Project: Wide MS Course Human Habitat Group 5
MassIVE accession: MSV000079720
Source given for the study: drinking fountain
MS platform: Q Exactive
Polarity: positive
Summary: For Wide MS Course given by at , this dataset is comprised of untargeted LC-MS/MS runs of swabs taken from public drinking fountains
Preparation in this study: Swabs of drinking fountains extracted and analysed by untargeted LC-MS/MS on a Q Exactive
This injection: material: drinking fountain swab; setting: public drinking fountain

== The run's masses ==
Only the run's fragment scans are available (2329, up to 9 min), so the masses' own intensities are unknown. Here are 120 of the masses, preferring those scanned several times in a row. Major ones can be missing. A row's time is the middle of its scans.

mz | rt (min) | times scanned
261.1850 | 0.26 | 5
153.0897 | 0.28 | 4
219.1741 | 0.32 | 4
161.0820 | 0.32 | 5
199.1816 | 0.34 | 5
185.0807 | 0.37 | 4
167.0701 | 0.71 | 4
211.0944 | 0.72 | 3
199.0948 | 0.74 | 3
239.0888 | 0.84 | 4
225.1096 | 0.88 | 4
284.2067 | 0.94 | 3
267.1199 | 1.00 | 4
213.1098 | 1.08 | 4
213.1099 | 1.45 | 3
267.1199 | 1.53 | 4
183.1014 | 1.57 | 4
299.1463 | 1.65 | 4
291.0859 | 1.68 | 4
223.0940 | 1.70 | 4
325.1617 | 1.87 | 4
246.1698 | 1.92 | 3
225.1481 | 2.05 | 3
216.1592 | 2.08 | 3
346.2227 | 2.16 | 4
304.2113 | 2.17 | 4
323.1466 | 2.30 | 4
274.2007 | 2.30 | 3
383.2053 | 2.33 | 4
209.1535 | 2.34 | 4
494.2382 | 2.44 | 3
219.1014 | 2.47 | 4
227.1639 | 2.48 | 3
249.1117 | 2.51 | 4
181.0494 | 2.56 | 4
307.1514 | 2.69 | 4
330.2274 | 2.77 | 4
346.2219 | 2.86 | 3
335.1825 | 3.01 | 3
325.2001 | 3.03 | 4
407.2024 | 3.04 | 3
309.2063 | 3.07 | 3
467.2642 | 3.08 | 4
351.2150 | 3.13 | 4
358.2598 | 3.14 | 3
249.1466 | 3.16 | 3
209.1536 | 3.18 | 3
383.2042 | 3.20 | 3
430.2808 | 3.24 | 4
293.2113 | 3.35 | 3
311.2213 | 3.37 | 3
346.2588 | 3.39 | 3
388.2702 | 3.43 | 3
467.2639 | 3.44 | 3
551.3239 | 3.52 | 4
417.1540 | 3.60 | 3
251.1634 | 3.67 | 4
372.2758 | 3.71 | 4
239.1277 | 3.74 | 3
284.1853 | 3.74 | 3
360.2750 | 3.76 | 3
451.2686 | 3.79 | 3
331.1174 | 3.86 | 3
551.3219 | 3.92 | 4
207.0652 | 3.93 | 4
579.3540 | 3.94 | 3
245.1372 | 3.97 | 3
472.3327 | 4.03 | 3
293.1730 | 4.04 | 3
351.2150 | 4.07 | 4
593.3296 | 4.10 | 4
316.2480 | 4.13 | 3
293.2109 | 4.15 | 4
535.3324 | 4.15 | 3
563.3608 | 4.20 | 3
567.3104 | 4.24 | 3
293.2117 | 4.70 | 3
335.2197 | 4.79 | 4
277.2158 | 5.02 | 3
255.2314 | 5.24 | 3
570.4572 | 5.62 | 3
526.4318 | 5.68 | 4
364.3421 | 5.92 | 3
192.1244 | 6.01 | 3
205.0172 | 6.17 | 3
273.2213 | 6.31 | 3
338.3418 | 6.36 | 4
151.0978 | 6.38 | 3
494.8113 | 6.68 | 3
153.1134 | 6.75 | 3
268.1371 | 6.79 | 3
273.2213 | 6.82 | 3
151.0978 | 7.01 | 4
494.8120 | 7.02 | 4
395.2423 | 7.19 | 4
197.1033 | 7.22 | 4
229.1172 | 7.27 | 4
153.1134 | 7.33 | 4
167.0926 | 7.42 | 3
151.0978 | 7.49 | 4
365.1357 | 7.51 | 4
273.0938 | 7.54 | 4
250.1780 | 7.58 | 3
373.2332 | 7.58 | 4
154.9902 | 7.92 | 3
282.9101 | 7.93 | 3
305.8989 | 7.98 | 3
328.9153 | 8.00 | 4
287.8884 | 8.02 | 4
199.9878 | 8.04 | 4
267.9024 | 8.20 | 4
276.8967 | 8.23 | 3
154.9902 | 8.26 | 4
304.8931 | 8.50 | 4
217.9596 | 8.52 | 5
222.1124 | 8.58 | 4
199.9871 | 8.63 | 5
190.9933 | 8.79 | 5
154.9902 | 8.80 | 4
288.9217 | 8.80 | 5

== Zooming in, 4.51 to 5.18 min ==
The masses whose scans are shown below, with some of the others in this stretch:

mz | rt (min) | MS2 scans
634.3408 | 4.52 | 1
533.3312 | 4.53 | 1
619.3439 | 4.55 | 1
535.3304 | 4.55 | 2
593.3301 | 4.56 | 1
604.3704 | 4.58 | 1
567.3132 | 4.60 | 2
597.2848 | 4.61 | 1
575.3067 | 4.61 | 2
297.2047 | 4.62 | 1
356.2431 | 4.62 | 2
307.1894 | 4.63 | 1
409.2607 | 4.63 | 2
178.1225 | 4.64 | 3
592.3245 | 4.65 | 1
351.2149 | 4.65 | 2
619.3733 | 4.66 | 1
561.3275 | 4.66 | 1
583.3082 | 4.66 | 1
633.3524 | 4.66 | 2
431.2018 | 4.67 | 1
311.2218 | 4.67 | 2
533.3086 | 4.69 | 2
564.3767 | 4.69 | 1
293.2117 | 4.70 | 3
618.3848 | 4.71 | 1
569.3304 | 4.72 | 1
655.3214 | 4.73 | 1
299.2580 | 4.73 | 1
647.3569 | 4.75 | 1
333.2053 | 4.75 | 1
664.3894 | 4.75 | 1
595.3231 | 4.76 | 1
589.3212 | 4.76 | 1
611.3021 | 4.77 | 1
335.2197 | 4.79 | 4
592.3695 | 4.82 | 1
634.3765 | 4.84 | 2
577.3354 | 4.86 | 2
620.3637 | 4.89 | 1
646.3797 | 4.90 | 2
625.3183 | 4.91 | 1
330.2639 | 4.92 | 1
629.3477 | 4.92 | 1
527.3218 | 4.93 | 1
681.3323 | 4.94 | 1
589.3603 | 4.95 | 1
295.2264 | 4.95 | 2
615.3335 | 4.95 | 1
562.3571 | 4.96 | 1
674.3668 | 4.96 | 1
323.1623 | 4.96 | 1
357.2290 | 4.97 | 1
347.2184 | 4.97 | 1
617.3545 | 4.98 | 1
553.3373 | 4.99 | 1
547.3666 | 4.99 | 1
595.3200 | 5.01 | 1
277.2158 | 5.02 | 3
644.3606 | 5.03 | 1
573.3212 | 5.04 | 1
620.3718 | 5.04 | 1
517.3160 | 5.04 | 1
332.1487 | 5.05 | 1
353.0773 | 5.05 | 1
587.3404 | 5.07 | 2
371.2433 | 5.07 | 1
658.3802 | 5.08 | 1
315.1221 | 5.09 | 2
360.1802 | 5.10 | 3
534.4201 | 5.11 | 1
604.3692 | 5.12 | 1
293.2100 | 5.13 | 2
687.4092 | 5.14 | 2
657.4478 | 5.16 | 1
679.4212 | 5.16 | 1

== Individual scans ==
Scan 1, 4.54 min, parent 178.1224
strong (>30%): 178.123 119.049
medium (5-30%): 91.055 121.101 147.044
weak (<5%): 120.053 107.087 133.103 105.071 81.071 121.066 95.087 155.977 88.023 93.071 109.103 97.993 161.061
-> Ion formula C11H16NO+; adduct and structure open. (p = 1.00).
Peaks: 178.123 C11H16NO+ precursor; 121.101 C9H13+ (C2H3NO lost); 119.049 C8H7O+ (C3H9N lost); 91.055 C7H7+ (C4H9NO lost)

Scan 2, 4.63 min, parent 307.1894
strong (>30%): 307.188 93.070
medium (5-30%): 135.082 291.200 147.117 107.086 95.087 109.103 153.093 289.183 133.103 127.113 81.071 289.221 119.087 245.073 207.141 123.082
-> Fragments with one fitting formula: 147.117 C11H15+, 107.086 C8H11+, 93.070 C7H9+.

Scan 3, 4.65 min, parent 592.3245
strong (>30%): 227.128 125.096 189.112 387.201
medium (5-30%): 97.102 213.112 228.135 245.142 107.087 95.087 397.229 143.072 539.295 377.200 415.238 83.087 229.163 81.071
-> Fragments with one fitting formula: 97.102 C7H13+.

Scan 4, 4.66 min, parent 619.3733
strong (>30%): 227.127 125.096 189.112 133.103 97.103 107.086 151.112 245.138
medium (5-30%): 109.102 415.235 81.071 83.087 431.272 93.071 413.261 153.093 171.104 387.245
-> Fragments with one fitting formula: 151.112 C10H15O+, 109.102 C8H13+, 107.086 C8H11+.

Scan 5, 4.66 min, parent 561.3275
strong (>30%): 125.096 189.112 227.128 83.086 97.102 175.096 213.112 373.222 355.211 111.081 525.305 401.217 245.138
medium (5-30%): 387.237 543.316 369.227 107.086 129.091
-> Tentative composition C28H49O11+.
Peaks: 543.316 C28H47O10+ (H2O lost); 525.305 C28H45O9+ (2 H2O lost); 401.217 C20H33O8+; 387.237 C20H35O7+; 373.222 C19H33O7+; 369.227 C20H33O6+; 355.211 C19H31O6+; 245.138 C12H21O5+; 227.128 C12H19O4+; 213.112 C11H17O4+; 189.112 C9H17O4+; 175.096 C8H15O4+; 129.091 C7H13O2+; 111.081 C7H11O+; 107.086 C8H11+; 97.102 C7H13+; 83.086 C6H11+

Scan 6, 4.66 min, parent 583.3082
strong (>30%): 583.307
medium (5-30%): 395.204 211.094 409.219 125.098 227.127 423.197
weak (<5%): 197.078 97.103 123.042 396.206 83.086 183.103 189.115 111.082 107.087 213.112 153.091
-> Tentative composition C28H48NaO11+. (p = 0.57).
Peaks: 583.307 C28H48NaO11+ precursor; 409.219 C20H34NaO7+; 395.204 C19H32NaO7+; 227.127 C12H19O4+; 213.112 C11H17O4+; 211.094 C9H16NaO4+; 197.078 C8H14NaO4+; 153.091 C9H13O2+; 123.042 C5H8NaO2+; 83.086 C6H11+

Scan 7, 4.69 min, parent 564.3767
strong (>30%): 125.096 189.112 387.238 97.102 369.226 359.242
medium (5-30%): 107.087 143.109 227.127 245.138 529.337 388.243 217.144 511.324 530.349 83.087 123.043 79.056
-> C28H54NO10+; most likely C28H50O10 as [M+NH4]+. No structure assigned. (p = 0.96).
Peaks: 529.337 C28H49O9+ (H2O + NH3 lost); 387.238 C20H35O7+; 359.242 C19H35O6+; 245.138 C12H21O5+; 227.127 C12H19O4+; 217.144 C11H21O4+; 189.112 C9H17O4+; 123.043 C7H7O2+; 97.102 C7H13+

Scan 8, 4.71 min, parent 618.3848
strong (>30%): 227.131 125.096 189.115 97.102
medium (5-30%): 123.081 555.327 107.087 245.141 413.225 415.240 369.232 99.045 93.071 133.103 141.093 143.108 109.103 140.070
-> Ion formula C31H56NO11+; adduct and structure open. (p = 0.98).
Peaks: 245.141 C15H19NO2+•; 227.131 C15H17NO+•; 189.115 C12H15NO+•; 97.102 C7H13+

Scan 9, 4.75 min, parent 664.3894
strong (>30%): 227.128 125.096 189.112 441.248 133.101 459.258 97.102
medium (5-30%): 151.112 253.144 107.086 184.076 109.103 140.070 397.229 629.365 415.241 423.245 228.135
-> Ion formula C32H58NO13+; adduct and structure open. (p = 0.99).
Peaks: 459.258 C23H39O9+; 441.248 C23H37O8+; 253.144 C14H21O4+; 227.128 C12H19O4+; 189.112 C9H17O4+; 184.076 C12H10NO+; 151.112 C10H15O+; 133.101 C10H13+; 107.086 C8H11+; 97.102 C7H13+

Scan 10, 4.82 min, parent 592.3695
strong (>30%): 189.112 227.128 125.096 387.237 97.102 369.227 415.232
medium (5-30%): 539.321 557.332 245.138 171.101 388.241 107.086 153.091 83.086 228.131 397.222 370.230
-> C29H54NO11+; most likely C29H50O11 as [M+NH4]+. No structure assigned. (p = 1.00).
Peaks: 557.332 C29H49O10+ (H2O + NH3 lost); 539.321 C29H47O9+ (2 H2O + NH3 lost); 415.232 C21H35O8+; 387.237 C20H35O7+; 369.227 C20H33O6+; 245.138 C12H21O5+; 227.128 C12H19O4+; 189.112 C9H17O4+; 171.101 C9H15O3+; 153.091 C9H13O2+; 107.086 C8H11+; 97.102 C7H13+; 83.086 C6H11+

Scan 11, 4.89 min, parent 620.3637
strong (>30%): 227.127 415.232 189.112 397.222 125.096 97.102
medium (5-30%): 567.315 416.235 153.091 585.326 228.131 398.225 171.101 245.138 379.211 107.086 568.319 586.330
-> Tentative composition C30H54NO12+.
Peaks: 585.326 C30H49O11+ (H2O + NH3 lost); 567.315 C30H47O10+ (2 H2O + NH3 lost); 415.232 C21H35O8+; 397.222 C21H33O7+; 245.138 C12H21O5+; 227.127 C12H19O4+; 189.112 C9H17O4+; 171.101 C9H15O3+; 153.091 C9H13O2+; 107.086 C8H11+; 97.102 C7H13+

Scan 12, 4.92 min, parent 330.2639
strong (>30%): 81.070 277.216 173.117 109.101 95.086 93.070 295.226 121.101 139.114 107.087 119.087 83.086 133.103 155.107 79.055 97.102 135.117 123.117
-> C18H36NO4+; most likely C18H32O4 as [M+NH4]+. No structure assigned. (p = 0.96).
Peaks: 295.226 C18H31O3+ (H2O + NH3 lost); 277.216 C18H29O2+ (2 H2O + NH3 lost); 173.117 C9H17O3+; 155.107 C9H15O2+; 135.117 C10H15+; 123.117 C9H15+; 121.101 C9H13+; 109.101 C8H13+; 97.102 C7H13+; 95.086 C7H11+; 93.070 C7H9+; 83.086 C6H11+; 81.070 C6H9+; 79.055 C6H7+

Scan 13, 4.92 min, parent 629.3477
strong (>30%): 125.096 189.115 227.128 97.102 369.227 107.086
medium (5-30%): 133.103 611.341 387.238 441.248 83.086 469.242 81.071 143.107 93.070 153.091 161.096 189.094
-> Fragments with one fitting formula: 143.107 C8H15O2+, 107.086 C8H11+, 97.102 C7H13+, 93.070 C7H9+, 83.086 C6H11+, 81.071 C6H9+.

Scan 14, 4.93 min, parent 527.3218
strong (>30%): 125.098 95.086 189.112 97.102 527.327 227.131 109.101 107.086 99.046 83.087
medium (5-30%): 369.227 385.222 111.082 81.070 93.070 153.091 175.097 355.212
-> Fragments with one fitting formula: 109.101 C8H13+, 107.086 C8H11+, 97.102 C7H13+, 95.086 C7H11+, 93.070 C7H9+, 81.070 C6H9+.

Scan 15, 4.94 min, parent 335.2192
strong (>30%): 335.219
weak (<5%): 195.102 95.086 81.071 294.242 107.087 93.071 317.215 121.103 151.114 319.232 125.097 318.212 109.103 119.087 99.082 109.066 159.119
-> Tentative composition C18H32NaO4+. This scan alone may not settle the call.

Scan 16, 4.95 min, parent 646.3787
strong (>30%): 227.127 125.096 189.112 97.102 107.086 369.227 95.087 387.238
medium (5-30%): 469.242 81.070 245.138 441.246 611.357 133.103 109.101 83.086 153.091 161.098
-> Fragments with one fitting formula: 109.101 C8H13+, 107.086 C8H11+, 97.102 C7H13+, 83.086 C6H11+, 81.070 C6H9+.

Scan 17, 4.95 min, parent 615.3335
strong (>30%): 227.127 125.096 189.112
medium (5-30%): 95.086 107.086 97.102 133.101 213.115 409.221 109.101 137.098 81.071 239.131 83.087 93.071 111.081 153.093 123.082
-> Fragments with one fitting formula: 133.101 C10H13+, 111.081 C7H11O+, 109.101 C8H13+, 107.086 C8H11+, 97.102 C7H13+, 95.086 C7H11+.

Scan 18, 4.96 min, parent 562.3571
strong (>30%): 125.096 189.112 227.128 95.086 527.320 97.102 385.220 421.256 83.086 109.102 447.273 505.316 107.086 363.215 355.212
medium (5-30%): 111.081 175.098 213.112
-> Tentative composition C28H52NO10+. (p = 0.88).
Peaks: 527.320 C28H47O9+ (H2O + NH3 lost); 355.212 C19H31O6+; 227.128 C12H19O4+; 213.112 C11H17O4+; 189.112 C9H17O4+; 111.081 C7H11O+; 109.102 C8H13+; 107.086 C8H11+; 97.102 C7H13+; 95.086 C7H11+; 83.086 C6H11+

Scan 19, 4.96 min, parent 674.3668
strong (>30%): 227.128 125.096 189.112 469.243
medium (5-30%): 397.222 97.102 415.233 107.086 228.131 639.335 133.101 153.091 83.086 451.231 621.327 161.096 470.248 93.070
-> Fragments with one fitting formula: 133.101 C10H13+, 107.086 C8H11+, 97.102 C7H13+, 93.070 C7H9+, 83.086 C6H11+.

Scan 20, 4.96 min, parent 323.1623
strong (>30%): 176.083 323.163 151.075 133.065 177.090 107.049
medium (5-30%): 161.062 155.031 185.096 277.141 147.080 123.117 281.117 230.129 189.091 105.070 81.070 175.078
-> Losses from the precursor: C3H6 to 281.117. Fragments with one fitting formula: 123.117 C9H15+, 107.049 C7H7O+, 105.070 C8H9+, 81.070 C6H9+.

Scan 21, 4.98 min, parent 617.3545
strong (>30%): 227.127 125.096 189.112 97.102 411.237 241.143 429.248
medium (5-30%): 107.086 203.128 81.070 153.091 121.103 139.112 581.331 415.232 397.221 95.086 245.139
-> Tentative composition C31H53O12+.
Peaks: 581.331 C31H49O10+ (2 H2O lost); 429.248 C22H37O8+; 415.232 C21H35O8+; 411.237 C22H35O7+; 397.221 C21H33O7+; 245.139 C12H21O5+; 241.143 C13H21O4+; 227.127 C12H19O4+; 203.128 C10H19O4+; 189.112 C9H17O4+; 153.091 C9H13O2+; 139.112 C9H15O+; 107.086 C8H11+; 97.102 C7H13+; 95.086 C7H11+; 81.070 C6H9+

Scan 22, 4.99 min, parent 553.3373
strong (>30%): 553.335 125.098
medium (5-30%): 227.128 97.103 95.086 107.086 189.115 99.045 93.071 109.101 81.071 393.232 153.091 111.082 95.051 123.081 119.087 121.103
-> Fragments with one fitting formula: 109.101 C8H13+, 107.086 C8H11+, 99.045 C5H7O2+, 95.086 C7H11+.

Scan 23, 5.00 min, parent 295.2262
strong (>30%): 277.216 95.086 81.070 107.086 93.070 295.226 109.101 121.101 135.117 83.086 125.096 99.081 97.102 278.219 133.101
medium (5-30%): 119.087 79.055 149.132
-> Comes out with scan 12, and the two masses fit one molecule, C18H32O4, as [M+NH4]+ there and [M+H-H2O]+ here. So this ion is probably C18H31O3+.
Peaks: 295.226 C18H31O3+ precursor; 277.216 C18H29O2+ (H2O lost); 149.132 C11H17+; 135.117 C10H15+; 133.101 C10H13+; 121.101 C9H13+; 109.101 C8H13+; 107.086 C8H11+; 99.081 C6H11O+; 97.102 C7H13+; 95.086 C7H11+; 93.070 C7H9+; 83.086 C6H11+; 81.070 C6H9+; 79.055 C6H7+

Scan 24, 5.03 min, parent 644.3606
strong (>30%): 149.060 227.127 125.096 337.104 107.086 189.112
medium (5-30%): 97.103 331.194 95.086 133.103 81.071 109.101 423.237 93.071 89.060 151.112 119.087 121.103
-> Tentative composition C30H55NNaO12+. This ion alone may not settle the call. (p = 0.51).
Peaks: 423.237 C21H36NaO7+; 331.194 C23H25NO+•; 227.127 C12H19O4+; 189.112 C9H17O4+; 151.112 C10H15O+; 149.060 C9H9O2+; 109.101 C8H13+; 107.086 C8H11+; 95.086 C7H11+; 89.060 C4H9O2+; 81.071 C6H9+

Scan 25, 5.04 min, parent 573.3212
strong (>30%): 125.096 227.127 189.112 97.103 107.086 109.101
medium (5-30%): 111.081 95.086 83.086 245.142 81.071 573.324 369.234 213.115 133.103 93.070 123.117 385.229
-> Fragments with one fitting formula: 123.117 C9H15+, 111.081 C7H11O+, 109.101 C8H13+, 107.086 C8H11+, 95.086 C7H11+, 93.070 C7H9+, 83.086 C6H11+, 81.071 C6H9+.

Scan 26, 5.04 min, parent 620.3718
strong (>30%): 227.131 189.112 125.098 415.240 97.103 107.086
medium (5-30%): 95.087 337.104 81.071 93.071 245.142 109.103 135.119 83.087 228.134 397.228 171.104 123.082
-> Fragments with one fitting formula: 107.086 C8H11+.

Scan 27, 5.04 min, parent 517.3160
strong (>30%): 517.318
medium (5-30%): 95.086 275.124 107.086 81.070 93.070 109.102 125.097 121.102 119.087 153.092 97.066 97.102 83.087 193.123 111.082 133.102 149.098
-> Fragments with one fitting formula: 107.086 C8H11+, 95.086 C7H11+, 93.070 C7H9+, 81.070 C6H9+.

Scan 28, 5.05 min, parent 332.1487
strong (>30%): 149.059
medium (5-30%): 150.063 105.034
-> Likely Diethylene glycol dibenzoate, O=C(OCCOCCOC(=O)c1ccccc1)c1ccccc1 (C18H18O5, [M+NH4]+). (p = 0.86). Class: Benzene and substituted derivatives.
Chance of each structure for C18H18O5 [M+NH4]+: Diethylene glycol dibenzoate, O=C(OCCOCCOC(=O)c1ccccc1)c1ccccc1: 86%; not listed: 14%
Peaks: 149.059 C9H9O2+ (piece *CCOC(=O)c1ccccc1); 105.034 C7H5O+ benzoyl

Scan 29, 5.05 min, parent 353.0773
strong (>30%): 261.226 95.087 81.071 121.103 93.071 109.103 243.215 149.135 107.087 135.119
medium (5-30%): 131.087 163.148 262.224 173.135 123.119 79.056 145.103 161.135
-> Comes out with scan 28, and together they fit one molecule, C18H18O5, as [M+NH4]+ there and [M+K]+ here. Going by this scan only: No confident match or formula.

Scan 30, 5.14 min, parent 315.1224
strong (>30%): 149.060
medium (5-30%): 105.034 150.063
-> Appears at about the same time as scan 28, and the two masses fit one molecule, C18H18O5, as [M+NH4]+ there and [M+H]+ here. Likely Diethylene glycol dibenzoate, O=C(OCCOCCOC(=O)c1ccccc1)c1ccccc1 or a close isomer (C18H18O5, [M+H]+). (p = 0.89).
Chance of each structure for C18H18O5 [M+H]+: Diethylene glycol dibenzoate, O=C(OCCOCCOC(=O)c1ccccc1)c1ccccc1: 42%; not listed: 58%
Peaks: 149.060 C9H9O2+; 105.034 C7H5O+

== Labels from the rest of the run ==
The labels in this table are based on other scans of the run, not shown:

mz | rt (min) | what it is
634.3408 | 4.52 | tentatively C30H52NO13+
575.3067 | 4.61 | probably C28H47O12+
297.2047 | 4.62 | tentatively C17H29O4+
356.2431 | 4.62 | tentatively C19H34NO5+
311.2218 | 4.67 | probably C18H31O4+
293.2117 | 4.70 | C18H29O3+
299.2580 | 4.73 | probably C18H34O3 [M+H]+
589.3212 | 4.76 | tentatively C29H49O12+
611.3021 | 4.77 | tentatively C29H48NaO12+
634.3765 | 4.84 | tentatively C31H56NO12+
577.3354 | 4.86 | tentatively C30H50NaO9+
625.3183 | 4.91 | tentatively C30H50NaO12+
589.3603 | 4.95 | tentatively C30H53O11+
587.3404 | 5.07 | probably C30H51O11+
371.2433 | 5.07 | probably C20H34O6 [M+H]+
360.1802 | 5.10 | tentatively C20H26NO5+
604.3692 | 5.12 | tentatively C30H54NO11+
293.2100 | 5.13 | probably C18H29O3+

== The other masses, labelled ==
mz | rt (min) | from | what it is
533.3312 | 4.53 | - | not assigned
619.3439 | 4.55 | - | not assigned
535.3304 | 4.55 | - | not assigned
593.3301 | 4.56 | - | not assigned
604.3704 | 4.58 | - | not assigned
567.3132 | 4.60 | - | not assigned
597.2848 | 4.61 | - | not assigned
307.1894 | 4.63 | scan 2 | not assigned
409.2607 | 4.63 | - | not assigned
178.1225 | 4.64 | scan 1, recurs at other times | C11H16NO+ (perhaps background, or a peak's tail)
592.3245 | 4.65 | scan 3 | not assigned
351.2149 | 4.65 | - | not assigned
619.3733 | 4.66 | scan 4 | not assigned
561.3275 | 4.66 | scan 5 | tentatively C28H49O11+
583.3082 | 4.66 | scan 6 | tentatively C28H48NaO11+
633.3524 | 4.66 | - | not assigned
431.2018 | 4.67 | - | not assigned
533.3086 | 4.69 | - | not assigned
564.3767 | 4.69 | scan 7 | probably C28H50O10 [M+NH4]+
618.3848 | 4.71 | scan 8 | C31H56NO11+
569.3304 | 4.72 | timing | probably [M+Na]+ of the molecule that gives 564.3767 (C28H50O10)
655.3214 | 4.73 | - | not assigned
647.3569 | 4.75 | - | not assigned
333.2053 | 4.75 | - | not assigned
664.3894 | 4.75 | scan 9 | C32H58NO13+
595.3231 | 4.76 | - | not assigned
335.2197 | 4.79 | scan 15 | tentatively C18H32NaO4+
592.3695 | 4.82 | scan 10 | probably C29H50O11 [M+NH4]+
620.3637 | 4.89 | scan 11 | tentatively C30H54NO12+
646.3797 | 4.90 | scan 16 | not assigned
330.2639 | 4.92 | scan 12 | probably C18H32O4 [M+NH4]+
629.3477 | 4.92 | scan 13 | not assigned
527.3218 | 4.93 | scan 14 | not assigned
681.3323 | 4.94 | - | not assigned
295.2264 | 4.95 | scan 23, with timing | probably [M+H-H2O]+ of the molecule that gives 330.2639 (C18H32O4)
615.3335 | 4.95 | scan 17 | not assigned
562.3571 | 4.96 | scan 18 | tentatively C28H52NO10+
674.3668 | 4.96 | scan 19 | not assigned
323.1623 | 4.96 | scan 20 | not assigned
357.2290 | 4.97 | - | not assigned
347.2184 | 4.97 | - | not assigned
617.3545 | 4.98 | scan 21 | tentatively C31H53O12+
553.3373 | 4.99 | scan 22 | not assigned
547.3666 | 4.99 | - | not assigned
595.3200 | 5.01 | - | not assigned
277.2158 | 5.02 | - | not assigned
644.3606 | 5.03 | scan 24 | tentatively C30H55NNaO12+
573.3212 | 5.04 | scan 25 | not assigned
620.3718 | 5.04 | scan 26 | not assigned
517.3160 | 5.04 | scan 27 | not assigned
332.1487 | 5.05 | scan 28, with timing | probably [M+NH4]+ of the molecule that gives 315.1221 (likely Diethylene glycol dibenzoate or an isomer), usually a lab contaminant
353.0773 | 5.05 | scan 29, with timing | probably [M+K]+ of the molecule that gives 315.1221 (likely Diethylene glycol dibenzoate or an isomer), usually a lab contaminant
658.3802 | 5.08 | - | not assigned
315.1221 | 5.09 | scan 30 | likely Diethylene glycol dibenzoate or an isomer, C18H18O5 [M+H]+, usually a lab contaminant
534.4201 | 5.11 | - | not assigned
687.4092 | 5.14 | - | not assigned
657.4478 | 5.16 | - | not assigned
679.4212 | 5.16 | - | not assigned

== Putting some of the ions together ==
- At 4.69 min, 2 masses probably come from one molecule, C28H50O10: 564.3767 [M+NH4]+ and 569.3304 [M+Na]+.
- At 4.92 min, 2 masses probably come from one molecule, C18H32O4: 330.2639 [M+NH4]+ and 295.2264 [M+H-H2O]+.
- At 5.09 min, 3 masses probably come from one molecule, likely Diethylene glycol dibenzoate or an isomer (C18H18O5), usually a lab contaminant: 315.1221 [M+H]+, 332.1487 [M+NH4]+ and 353.0773 [M+K]+.